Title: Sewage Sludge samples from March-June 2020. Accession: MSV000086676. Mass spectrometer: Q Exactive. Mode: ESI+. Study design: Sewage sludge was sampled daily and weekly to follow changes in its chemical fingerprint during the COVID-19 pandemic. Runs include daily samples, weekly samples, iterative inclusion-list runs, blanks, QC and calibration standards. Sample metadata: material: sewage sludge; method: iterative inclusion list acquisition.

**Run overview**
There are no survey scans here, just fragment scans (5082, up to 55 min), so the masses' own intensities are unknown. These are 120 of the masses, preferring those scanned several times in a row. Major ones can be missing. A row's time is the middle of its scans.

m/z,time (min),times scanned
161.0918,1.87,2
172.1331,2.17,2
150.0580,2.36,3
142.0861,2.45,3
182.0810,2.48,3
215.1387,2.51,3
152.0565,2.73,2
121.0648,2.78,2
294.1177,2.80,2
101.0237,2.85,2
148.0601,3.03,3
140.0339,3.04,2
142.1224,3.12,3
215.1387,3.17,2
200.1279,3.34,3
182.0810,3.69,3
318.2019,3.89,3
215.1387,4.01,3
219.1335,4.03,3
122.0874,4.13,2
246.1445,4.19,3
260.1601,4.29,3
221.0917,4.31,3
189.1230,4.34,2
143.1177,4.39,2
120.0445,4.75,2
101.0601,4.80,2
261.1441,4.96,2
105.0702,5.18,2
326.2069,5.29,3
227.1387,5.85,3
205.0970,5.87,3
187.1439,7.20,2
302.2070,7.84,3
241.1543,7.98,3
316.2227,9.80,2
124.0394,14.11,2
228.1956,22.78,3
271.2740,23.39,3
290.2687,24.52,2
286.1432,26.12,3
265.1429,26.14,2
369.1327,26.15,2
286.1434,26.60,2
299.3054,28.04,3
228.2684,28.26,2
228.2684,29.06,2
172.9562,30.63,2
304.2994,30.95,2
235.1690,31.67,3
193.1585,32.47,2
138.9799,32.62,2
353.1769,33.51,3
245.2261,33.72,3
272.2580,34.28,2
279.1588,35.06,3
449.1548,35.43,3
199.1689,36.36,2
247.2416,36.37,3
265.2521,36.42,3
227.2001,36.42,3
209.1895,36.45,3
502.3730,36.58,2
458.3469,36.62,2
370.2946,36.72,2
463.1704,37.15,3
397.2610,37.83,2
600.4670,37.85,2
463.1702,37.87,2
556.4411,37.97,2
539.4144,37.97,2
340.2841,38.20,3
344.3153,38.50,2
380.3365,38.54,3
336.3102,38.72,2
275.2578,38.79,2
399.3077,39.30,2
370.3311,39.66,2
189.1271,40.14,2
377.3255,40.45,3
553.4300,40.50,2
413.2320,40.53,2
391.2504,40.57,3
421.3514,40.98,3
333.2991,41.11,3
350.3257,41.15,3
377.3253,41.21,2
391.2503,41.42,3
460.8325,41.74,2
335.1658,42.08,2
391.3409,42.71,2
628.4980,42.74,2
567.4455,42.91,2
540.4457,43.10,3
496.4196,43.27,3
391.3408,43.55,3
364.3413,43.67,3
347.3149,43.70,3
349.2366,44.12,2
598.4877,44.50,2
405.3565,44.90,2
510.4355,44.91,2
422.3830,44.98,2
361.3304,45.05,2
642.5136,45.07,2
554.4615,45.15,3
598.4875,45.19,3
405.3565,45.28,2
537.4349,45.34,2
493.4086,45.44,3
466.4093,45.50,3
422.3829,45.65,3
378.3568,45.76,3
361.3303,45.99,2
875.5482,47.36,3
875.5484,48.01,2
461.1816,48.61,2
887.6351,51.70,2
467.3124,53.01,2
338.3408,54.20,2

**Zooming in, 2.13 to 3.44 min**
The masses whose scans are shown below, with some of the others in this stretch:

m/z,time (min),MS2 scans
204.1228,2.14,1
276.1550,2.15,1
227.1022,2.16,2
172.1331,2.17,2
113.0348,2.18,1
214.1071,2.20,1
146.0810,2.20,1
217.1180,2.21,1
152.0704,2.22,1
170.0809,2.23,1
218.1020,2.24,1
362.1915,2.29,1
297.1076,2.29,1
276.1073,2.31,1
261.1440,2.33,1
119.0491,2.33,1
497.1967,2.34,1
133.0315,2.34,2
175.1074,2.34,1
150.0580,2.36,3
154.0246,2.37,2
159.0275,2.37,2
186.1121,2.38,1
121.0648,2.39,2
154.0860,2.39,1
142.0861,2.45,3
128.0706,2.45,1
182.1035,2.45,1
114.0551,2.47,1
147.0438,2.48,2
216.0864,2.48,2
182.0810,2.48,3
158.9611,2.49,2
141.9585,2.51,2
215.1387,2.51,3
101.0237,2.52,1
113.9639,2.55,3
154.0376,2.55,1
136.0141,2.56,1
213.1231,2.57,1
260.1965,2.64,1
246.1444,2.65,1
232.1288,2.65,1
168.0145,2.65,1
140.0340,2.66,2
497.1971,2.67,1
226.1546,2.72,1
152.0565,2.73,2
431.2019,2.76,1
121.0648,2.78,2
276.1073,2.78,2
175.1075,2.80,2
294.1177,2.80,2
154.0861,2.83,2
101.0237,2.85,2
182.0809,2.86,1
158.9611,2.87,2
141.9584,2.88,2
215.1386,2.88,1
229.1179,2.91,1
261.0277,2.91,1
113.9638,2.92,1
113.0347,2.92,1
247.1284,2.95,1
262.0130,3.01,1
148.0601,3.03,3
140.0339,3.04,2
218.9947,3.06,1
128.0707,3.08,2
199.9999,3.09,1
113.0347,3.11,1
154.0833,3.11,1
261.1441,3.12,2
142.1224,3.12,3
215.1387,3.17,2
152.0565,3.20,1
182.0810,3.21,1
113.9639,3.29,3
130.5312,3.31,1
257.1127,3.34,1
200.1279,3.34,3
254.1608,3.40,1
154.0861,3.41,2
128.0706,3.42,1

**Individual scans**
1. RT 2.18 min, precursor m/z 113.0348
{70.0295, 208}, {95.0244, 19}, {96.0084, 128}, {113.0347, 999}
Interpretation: Likely Uracil, O=c1cc[nH]c(=O)[nH]1 (C4H4N2O2, [M+H]+). Likely class: Diazines.
Chance of each structure for C4H4N2O2 [M+H]+:
  Uracil, O=c1cc[nH]c(=O)[nH]1 80%
  something else 20%
Peaks:
  70.0295 = C3H4NO+ (HNCO lost)
  95.0244 = C4H3N2O+ (H2O lost)
  96.0084 = C4H2NO2+ (NH3 lost)
  113.0347 = C4H5N2O2+ (precursor)

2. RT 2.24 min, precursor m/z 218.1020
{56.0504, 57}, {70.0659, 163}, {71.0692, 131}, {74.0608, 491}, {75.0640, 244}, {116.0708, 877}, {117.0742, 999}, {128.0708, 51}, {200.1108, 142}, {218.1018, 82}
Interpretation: C9H16NO5+; most likely C9H15NO5 as [M+H]+. No structure assigned. Likely class: Carboxylic acids and derivatives.
Peaks:
  56.0504 = C3H6N+ (C6H10O5 lost)
  70.0659 = C4H8N+ (C5H8O5 lost)
  74.0608 = C3H8NO+ (C6H8O4 lost)
  116.0708 = C5H10NO2+ (C4H6O3 lost)
  128.0708 = C6H10NO2+ (C3H6O3 lost)
  218.1018 = C9H16NO5+ (precursor)

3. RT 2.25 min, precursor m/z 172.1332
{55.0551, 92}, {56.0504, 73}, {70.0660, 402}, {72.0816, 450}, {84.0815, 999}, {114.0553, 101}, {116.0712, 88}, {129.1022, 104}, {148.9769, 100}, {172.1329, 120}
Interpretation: Tentative composition C9H18NO2+.
Peaks:
  55.0551 = C4H7+ (C5H11NO2 lost)
  56.0504 = C3H6N+ (C6H12O2 lost)
  70.0660 = C4H8N+ (C5H10O2 lost)
  72.0816 = C4H10N+ (C5H8O2 lost)
  84.0815 = C5H10N+ (C4H8O2 lost)
  114.0553 = C5H8NO2+ (C4H10 lost)
  116.0712 = C5H10NO2+ (C4H8 lost)
  172.1329 = C9H18NO2+ (precursor)

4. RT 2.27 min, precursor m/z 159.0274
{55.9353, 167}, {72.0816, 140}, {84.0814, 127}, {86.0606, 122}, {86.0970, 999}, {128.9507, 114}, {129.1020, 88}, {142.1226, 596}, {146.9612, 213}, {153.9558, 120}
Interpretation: Likely inorganic or metal-containing ion. A better scan would help confirm this.

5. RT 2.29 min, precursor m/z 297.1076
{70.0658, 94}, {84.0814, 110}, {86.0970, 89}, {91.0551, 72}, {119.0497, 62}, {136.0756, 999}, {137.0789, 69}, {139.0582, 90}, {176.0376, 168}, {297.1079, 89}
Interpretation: C13H17N2O6+; most likely C13H16N2O6 as [M+H]+. No structure assigned. Likely class: Carboxylic acids and derivatives.
Chance of each structure for C13H16N2O6 [M+H]+:
  Tyrosyl-Aspartate, NC(Cc1ccc(O)cc1)C(=O)NC(CC(=O)O)C(=O)O 29%
  Aspartyltyrosine, NC(CC(=O)O)C(=O)NC(Cc1ccc(O)cc1)C(=O)O 22%
  something else 49%
Peaks:
  70.0658 = C4H8N+
  84.0814 = C5H10N+
  86.0970 = C5H12N+
  91.0551 = C7H7+
  119.0497 = C8H7O+ (C5H10N2O5 lost)
  136.0756 = C8H10NO+ (C5H7NO5 lost)
  297.1079 = C13H17N2O6+ (precursor)

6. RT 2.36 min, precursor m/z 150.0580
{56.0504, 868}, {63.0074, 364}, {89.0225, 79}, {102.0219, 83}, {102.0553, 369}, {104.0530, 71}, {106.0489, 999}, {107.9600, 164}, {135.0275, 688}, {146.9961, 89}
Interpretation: Ion formula C5H12NO2S+; adduct and structure open. Much of the strong signal is not assigned to this ion.

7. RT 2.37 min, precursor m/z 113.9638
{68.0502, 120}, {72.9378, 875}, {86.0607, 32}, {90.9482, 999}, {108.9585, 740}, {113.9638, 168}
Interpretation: Likely iron adduct ion: FeC2H4NO+.

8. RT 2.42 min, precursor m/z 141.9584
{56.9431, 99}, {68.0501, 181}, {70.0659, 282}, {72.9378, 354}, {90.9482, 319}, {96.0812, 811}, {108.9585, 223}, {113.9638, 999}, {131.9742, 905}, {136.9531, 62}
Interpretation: Likely inorganic or metal-containing ion.

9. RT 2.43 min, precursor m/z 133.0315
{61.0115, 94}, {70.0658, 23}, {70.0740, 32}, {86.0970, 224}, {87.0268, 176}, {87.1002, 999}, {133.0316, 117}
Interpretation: Precursor loses CH2O2 to 87.0268.

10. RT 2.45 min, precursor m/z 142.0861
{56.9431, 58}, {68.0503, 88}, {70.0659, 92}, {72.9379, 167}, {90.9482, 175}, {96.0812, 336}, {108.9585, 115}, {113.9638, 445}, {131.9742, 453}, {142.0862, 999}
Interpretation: Tentative composition C7H12NO2+. Much of the strong signal is not assigned to this ion.

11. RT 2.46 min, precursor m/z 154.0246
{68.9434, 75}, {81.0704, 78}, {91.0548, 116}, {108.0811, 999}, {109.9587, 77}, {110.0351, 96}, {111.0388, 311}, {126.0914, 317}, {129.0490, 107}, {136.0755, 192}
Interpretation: Tentative composition C5H4N3O3+. This spectrum alone may not be enough to confirm it.

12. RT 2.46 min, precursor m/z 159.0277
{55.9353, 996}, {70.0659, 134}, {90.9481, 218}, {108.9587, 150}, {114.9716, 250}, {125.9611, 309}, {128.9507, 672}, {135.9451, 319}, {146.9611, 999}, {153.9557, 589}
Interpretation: Likely inorganic or metal-containing ion.

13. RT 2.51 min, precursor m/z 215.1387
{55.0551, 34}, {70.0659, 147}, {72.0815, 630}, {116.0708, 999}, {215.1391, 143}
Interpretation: Likely Valylproline, CC(C)C(N)C(=O)N1CCCC1C(=O)O or a close isomer (C10H18N2O3, [M+H]+). Likely class: Carboxylic acids and derivatives.
Peaks:
  70.0659 = C4H8N+ (C6H11NO3 lost)
  72.0815 = C4H10N+ (C6H9NO3 lost)
  116.0708 = C5H10NO2+ (C5H9NO lost)
  215.1391 = C10H19N2O3+ (precursor)

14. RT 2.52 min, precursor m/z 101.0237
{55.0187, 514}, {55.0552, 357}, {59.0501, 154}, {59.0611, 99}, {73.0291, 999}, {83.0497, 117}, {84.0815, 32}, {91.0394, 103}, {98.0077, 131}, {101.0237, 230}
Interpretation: Precursor loses CO to 73.0291, CH2O2 to 55.0187.

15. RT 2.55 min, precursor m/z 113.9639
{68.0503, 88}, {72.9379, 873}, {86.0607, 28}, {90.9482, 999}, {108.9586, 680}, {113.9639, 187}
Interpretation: Likely iron adduct ion: FeC2H4NO+.

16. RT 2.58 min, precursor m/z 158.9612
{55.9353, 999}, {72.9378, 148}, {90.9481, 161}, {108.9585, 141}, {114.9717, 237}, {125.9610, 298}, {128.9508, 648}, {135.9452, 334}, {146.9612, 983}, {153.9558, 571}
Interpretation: Likely inorganic or metal-containing ion.

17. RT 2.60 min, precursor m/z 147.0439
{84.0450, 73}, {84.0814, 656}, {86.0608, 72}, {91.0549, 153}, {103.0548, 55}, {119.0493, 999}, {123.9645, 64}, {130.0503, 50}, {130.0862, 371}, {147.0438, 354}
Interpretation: Precursor loses CO to 119.0493. Small ions: 103.0548 C8H7+, 91.0549 C7H7+, 84.0814 C5H10N+, 84.0450 C4H6NO+.

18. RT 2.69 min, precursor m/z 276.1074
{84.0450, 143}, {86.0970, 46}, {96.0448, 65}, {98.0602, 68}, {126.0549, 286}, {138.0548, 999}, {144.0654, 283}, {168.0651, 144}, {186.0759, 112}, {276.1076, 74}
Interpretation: Likely N-Acetylmuramic Acid, CC(=O)NC1C(O)OC(CO)C(O)C1OC(C)C(=O)O or a close isomer (C11H19NO8, [M+H-H2O]+). Likely class: Organooxygen compounds.
Chance of each structure:
  N-Acetylmuramic Acid, CC(=O)NC1C(O)OC(CO)C(O)C1OC(C)C(=O)O as [M+H-H2O]+ 46%
  CC(O)=NC1C2OCC(O2)C(O)C1OC(C)C(=O)O as [M+H]+ 13%
  something else 41%
Peaks:
  84.0450 = C4H6NO+ (C7H12O6 lost)
  86.0970 = C5H12N+ (C6H6O7 lost)
  96.0448 = C5H6NO+ (C6H12O6 lost)
  98.0602 = C5H8NO+ (C6H10O6 lost)
  126.0549 = C6H8NO2+ (C5H10O5 lost)
  138.0548 = C7H8NO2+ (C4H10O5 lost)
  144.0654 = C6H10NO3+ (C5H8O4 lost)
  168.0651 = C8H10NO3+ (C3H8O4 lost)
  186.0759 = C8H12NO4+ (C3H6O3 lost)
  276.1076 = C11H18NO7+ (precursor)

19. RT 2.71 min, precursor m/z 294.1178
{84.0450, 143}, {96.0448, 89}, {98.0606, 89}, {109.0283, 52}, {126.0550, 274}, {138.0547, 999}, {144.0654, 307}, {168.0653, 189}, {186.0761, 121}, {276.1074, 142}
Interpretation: Comes out with scan 18, and the two masses fit one molecule, C11H19NO8, as [M+H-H2O]+ there and [M+H]+ here. [M+H]+ of C11H19NO8; best candidate, uncertain: N-Acetylmuramic Acid, CC(=O)NC1C(O)OC(CO)C(O)C1OC(C)C(=O)O. Likely class: Organooxygen compounds.
Chance of each structure for C11H19NO8 [M+H]+:
  N-Acetylmuramic Acid, CC(=O)NC1C(O)OC(CO)C(O)C1OC(C)C(=O)O 64%
  something else 36%
Peaks:
  84.0450 = C4H6NO+
  96.0448 = C5H6NO+ (C6H14O7 lost)
  98.0606 = C5H8NO+ (C6H12O7 lost)
  109.0283 = C6H5O2+
  126.0550 = C6H8NO2+ (C5H12O6 lost)
  138.0547 = C7H8NO2+
  144.0654 = C6H10NO3+ (C5H10O5 lost)
  168.0653 = C8H10NO3+
  186.0761 = C8H12NO4+ (C3H8O4 lost)

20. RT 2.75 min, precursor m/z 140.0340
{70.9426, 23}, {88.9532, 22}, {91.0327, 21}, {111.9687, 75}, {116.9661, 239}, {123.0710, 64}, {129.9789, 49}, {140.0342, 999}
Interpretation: Tentative composition C6H6NO3+.

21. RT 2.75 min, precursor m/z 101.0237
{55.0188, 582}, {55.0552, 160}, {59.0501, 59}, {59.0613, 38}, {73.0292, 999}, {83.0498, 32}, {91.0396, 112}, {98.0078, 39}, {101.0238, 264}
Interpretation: Precursor loses CO to 73.0292, CH2O2 to 55.0188.

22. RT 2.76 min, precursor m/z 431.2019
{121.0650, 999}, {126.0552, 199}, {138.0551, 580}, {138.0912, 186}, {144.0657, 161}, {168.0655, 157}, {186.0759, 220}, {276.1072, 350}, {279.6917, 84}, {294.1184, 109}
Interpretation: Small ions: 144.0657 C6H10NO3+, 138.0551 C7H8NO2+, 126.0552 C6H8NO2+, 121.0650 C8H9O+.

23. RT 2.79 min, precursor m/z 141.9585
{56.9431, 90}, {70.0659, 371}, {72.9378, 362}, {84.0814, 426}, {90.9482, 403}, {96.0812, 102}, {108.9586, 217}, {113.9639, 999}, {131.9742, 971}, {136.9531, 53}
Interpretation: Likely inorganic or metal-containing ion.

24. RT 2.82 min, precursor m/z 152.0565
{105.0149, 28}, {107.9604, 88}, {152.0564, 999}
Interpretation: Ion formula C5H6N5O+; adduct and structure open. A better scan would help confirm this.

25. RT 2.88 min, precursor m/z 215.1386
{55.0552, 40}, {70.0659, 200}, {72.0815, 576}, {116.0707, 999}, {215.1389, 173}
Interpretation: Likely Valylproline, CC(C)C(N)C(=O)N1CCCC1C(=O)O or a close isomer (C10H18N2O3, [M+H]+). Likely class: Carboxylic acids and derivatives.
Peaks:
  70.0659 = C4H8N+ (C6H11NO3 lost)
  72.0815 = C4H10N+ (C6H9NO3 lost)
  116.0707 = C5H10NO2+ (C5H9NO lost)
  215.1389 = C10H19N2O3+ (precursor)

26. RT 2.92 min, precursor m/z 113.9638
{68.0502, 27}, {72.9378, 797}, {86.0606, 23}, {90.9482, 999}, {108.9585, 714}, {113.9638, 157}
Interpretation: Likely iron adduct ion: FeC2H4NO+.

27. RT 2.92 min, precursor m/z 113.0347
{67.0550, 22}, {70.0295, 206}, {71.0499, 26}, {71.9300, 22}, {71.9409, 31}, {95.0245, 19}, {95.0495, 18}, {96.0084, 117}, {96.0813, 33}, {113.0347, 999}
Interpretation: [M+H]+ of C4H4N2O2; best candidate, uncertain: Uracil, O=c1cc[nH]c(=O)[nH]1.
Chance of each structure for C4H4N2O2 [M+H]+:
  Uracil, O=c1cc[nH]c(=O)[nH]1 62%
  something else 38%
Peaks:
  70.0295 = C3H4NO+ (HNCO lost)
  95.0245 = C4H3N2O+ (H2O lost)
  96.0084 = C4H2NO2+ (NH3 lost)
  113.0347 = C4H5N2O2+ (precursor)

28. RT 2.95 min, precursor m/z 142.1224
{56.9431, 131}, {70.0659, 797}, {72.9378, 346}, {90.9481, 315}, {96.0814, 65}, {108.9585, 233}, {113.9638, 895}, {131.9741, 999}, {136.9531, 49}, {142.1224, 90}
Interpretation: Ion formula C8H16NO+; adduct and structure open. Much of the strong signal is not assigned to this ion.

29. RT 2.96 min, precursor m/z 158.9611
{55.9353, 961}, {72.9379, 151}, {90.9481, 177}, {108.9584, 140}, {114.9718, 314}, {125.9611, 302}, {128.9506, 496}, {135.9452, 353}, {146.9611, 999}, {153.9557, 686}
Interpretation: Likely inorganic or metal-containing ion.

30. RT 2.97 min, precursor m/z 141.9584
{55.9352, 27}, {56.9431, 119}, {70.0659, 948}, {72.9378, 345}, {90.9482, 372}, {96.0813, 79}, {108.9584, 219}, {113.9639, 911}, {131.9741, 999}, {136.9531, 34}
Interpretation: Likely inorganic or metal-containing ion.

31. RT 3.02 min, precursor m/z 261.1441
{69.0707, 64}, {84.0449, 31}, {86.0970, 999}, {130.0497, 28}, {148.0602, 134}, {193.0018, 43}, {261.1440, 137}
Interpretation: Likely Leu-Glu, CC(C)CC(N)C(=O)NC(CCC(=O)O)C(=O)O or a close isomer (C11H20N2O5, [M+H]+). Likely class: Carboxylic acids and derivatives.
Peaks:
  69.0707 = C5H9+ (C6H12N2O5 lost)
  86.0970 = C5H12N+ (C6H9NO5 lost)
  148.0602 = C5H10NO4+ (C6H11NO lost)
  261.1440 = C11H21N2O5+ (precursor)

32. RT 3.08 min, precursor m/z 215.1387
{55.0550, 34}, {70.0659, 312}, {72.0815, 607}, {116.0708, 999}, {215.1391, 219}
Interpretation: Likely Valylproline, CC(C)C(N)C(=O)N1CCCC1C(=O)O or a close isomer (C10H18N2O3, [M+H]+). Likely class: Carboxylic acids and derivatives.
Peaks:
  70.0659 = C4H8N+ (C6H11NO3 lost)
  72.0815 = C4H10N+ (C6H9NO3 lost)
  116.0708 = C5H10NO2+ (C5H9NO lost)
  215.1391 = C10H19N2O3+ (precursor)

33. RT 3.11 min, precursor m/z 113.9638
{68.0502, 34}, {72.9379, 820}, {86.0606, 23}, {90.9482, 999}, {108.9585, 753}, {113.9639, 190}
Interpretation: Likely iron adduct ion: FeC2H4NO+.

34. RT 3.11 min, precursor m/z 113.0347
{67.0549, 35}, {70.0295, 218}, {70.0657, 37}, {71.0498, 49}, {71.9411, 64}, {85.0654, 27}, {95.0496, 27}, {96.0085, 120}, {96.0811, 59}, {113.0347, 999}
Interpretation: Likely Uracil, O=c1cc[nH]c(=O)[nH]1 (C4H4N2O2, [M+H]+).
Chance of each structure for C4H4N2O2 [M+H]+:
  Uracil, O=c1cc[nH]c(=O)[nH]1 80%
  something else 20%
Peaks:
  70.0295 = C3H4NO+ (HNCO lost)
  96.0085 = C4H2NO2+ (NH3 lost)
  113.0347 = C4H5N2O2+ (precursor)

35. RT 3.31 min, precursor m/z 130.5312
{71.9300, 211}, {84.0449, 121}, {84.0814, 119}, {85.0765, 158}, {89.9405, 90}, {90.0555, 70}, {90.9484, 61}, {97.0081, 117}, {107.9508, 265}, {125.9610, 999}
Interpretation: Unassigned.

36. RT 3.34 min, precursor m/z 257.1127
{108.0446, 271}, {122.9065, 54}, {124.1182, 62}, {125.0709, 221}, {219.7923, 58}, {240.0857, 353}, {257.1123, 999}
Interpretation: Precursor loses C5H8O4 to 125.0709. Small ions: 125.0709 C6H9N2O+, 108.0446 C6H6NO+.

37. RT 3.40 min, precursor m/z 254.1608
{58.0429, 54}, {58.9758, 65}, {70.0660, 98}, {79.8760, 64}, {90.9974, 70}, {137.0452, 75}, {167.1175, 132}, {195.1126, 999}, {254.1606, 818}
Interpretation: Tentatively Verpacamide A, NC(N)=NCCCC1NC(=O)C2CCCN2C1=O or a related isomer (C11H19N5O2, [M+H]+).
Peaks:
  70.0660 = C4H8N+ (C7H12N4O2 lost)
  137.0452 = C5H5N4O+ (C6H15NO lost)
  167.1175 = C9H15N2O+ (C2H5N3O lost)
  195.1126 = C10H15N2O2+ (CH5N3 lost)
  254.1606 = C11H20N5O2+ (precursor)

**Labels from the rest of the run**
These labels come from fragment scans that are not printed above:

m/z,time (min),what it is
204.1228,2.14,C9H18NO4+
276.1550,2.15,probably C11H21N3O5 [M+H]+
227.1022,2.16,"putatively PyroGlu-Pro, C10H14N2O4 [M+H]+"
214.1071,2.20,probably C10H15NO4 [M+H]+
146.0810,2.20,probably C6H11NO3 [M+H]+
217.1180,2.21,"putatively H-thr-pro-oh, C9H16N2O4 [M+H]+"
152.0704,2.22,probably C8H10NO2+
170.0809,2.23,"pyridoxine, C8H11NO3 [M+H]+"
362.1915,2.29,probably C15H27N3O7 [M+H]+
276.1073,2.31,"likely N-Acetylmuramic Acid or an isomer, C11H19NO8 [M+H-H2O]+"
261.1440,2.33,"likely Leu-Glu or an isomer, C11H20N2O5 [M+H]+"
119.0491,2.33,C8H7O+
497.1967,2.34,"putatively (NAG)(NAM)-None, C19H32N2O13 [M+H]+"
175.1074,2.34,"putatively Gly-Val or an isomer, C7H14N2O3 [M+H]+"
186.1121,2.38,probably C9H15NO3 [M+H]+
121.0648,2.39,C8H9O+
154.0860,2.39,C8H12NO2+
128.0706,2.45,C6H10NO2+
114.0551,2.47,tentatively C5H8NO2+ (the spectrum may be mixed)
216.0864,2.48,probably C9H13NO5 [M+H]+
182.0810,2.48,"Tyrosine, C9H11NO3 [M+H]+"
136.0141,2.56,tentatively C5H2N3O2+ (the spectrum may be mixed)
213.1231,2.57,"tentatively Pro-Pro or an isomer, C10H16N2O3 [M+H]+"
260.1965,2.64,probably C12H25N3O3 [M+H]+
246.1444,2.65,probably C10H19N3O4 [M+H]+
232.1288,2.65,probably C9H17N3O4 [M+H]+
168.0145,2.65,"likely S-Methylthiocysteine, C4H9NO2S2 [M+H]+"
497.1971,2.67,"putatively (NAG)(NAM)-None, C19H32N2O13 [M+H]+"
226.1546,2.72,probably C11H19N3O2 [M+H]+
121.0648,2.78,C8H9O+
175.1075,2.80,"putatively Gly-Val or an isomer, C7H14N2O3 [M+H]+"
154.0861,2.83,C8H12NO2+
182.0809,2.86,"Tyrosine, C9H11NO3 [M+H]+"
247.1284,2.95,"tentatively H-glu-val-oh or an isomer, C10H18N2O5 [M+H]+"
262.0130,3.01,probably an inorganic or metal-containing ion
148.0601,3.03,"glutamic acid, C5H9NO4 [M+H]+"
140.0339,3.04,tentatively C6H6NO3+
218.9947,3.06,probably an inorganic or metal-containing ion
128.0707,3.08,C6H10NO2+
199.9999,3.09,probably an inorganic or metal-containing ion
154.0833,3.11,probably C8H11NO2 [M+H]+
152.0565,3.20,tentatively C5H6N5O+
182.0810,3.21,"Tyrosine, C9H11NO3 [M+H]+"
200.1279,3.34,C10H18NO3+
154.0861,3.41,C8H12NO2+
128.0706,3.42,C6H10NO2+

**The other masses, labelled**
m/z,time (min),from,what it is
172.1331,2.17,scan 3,tentatively C9H18NO2+
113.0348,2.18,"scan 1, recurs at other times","likely Uracil, C4H4N2O2 [M+H]+ (perhaps background, or a peak's tail)"
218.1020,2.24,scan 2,probably C9H15NO5 [M+H]+
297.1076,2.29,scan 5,probably C13H16N2O6 [M+H]+
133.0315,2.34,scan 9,unknown
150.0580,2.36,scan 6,probably C5H12NO2S+ (the spectrum may be mixed)
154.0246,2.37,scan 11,tentatively C5H4N3O3+
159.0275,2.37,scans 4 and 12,probably an inorganic or metal-containing ion
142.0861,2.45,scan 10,tentatively C7H12NO2+ (the spectrum may be mixed)
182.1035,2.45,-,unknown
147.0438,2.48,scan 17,unknown
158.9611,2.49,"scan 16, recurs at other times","probably an inorganic or metal-containing ion (perhaps background, or a peak's tail)"
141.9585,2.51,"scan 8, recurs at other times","probably an inorganic or metal-containing ion (perhaps background, or a peak's tail)"
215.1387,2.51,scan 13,"likely Valylproline or an isomer, C10H18N2O3 [M+H]+"
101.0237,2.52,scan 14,unknown
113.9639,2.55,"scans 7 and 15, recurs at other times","probably an iron adduct ion (perhaps background, or a peak's tail)"
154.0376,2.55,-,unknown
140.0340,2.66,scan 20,tentatively C6H6NO3+
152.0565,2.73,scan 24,probably C5H6N5O+
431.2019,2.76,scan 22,unknown
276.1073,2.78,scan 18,"likely N-Acetylmuramic Acid or an isomer, C11H19NO8 [M+H-H2O]+"
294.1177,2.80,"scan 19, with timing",probably [M+H]+ of the molecule that gives 276.1073 (likely N-Acetylmuramic Acid or an isomer)
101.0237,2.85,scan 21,unknown
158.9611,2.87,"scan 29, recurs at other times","probably an inorganic or metal-containing ion (perhaps background, or a peak's tail)"
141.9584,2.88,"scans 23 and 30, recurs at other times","probably an inorganic or metal-containing ion (perhaps background, or a peak's tail)"
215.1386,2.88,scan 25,"likely Valylproline or an isomer, C10H18N2O3 [M+H]+"
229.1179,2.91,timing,probably [M+H-H2O]+ of the molecule that gives 247.1284 (tentatively H-glu-val-oh or an isomer)
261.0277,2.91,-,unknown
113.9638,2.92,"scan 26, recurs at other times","probably an iron adduct ion (perhaps background, or a peak's tail)"
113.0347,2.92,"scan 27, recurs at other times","tentatively Uracil, C4H4N2O2 [M+H]+ (perhaps background, or a peak's tail)"
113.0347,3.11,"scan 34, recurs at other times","likely Uracil, C4H4N2O2 [M+H]+ (perhaps background, or a peak's tail)"
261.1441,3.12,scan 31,"likely Leu-Glu or an isomer, C11H20N2O5 [M+H]+"
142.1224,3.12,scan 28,probably C8H16NO+ (the spectrum may be mixed)
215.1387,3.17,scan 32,"likely Valylproline or an isomer, C10H18N2O3 [M+H]+"
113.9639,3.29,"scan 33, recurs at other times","probably an iron adduct ion (perhaps background, or a peak's tail)"
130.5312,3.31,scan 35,unknown
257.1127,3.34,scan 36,unknown
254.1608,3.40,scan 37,"tentatively Verpacamide A or an isomer, C11H19N5O2 [M+H]+"

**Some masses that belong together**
- At 2.78 min, 2 masses probably come from one molecule, likely N-Acetylmuramic Acid or an isomer (C11H19NO8): 276.1073 [M+H-H2O]+ and 294.1177 [M+H]+.
- At 2.95 min, 2 masses probably come from one molecule, tentatively H-glu-val-oh or an isomer (C10H18N2O5): 247.1284 [M+H]+ and 229.1179 [M+H-H2O]+.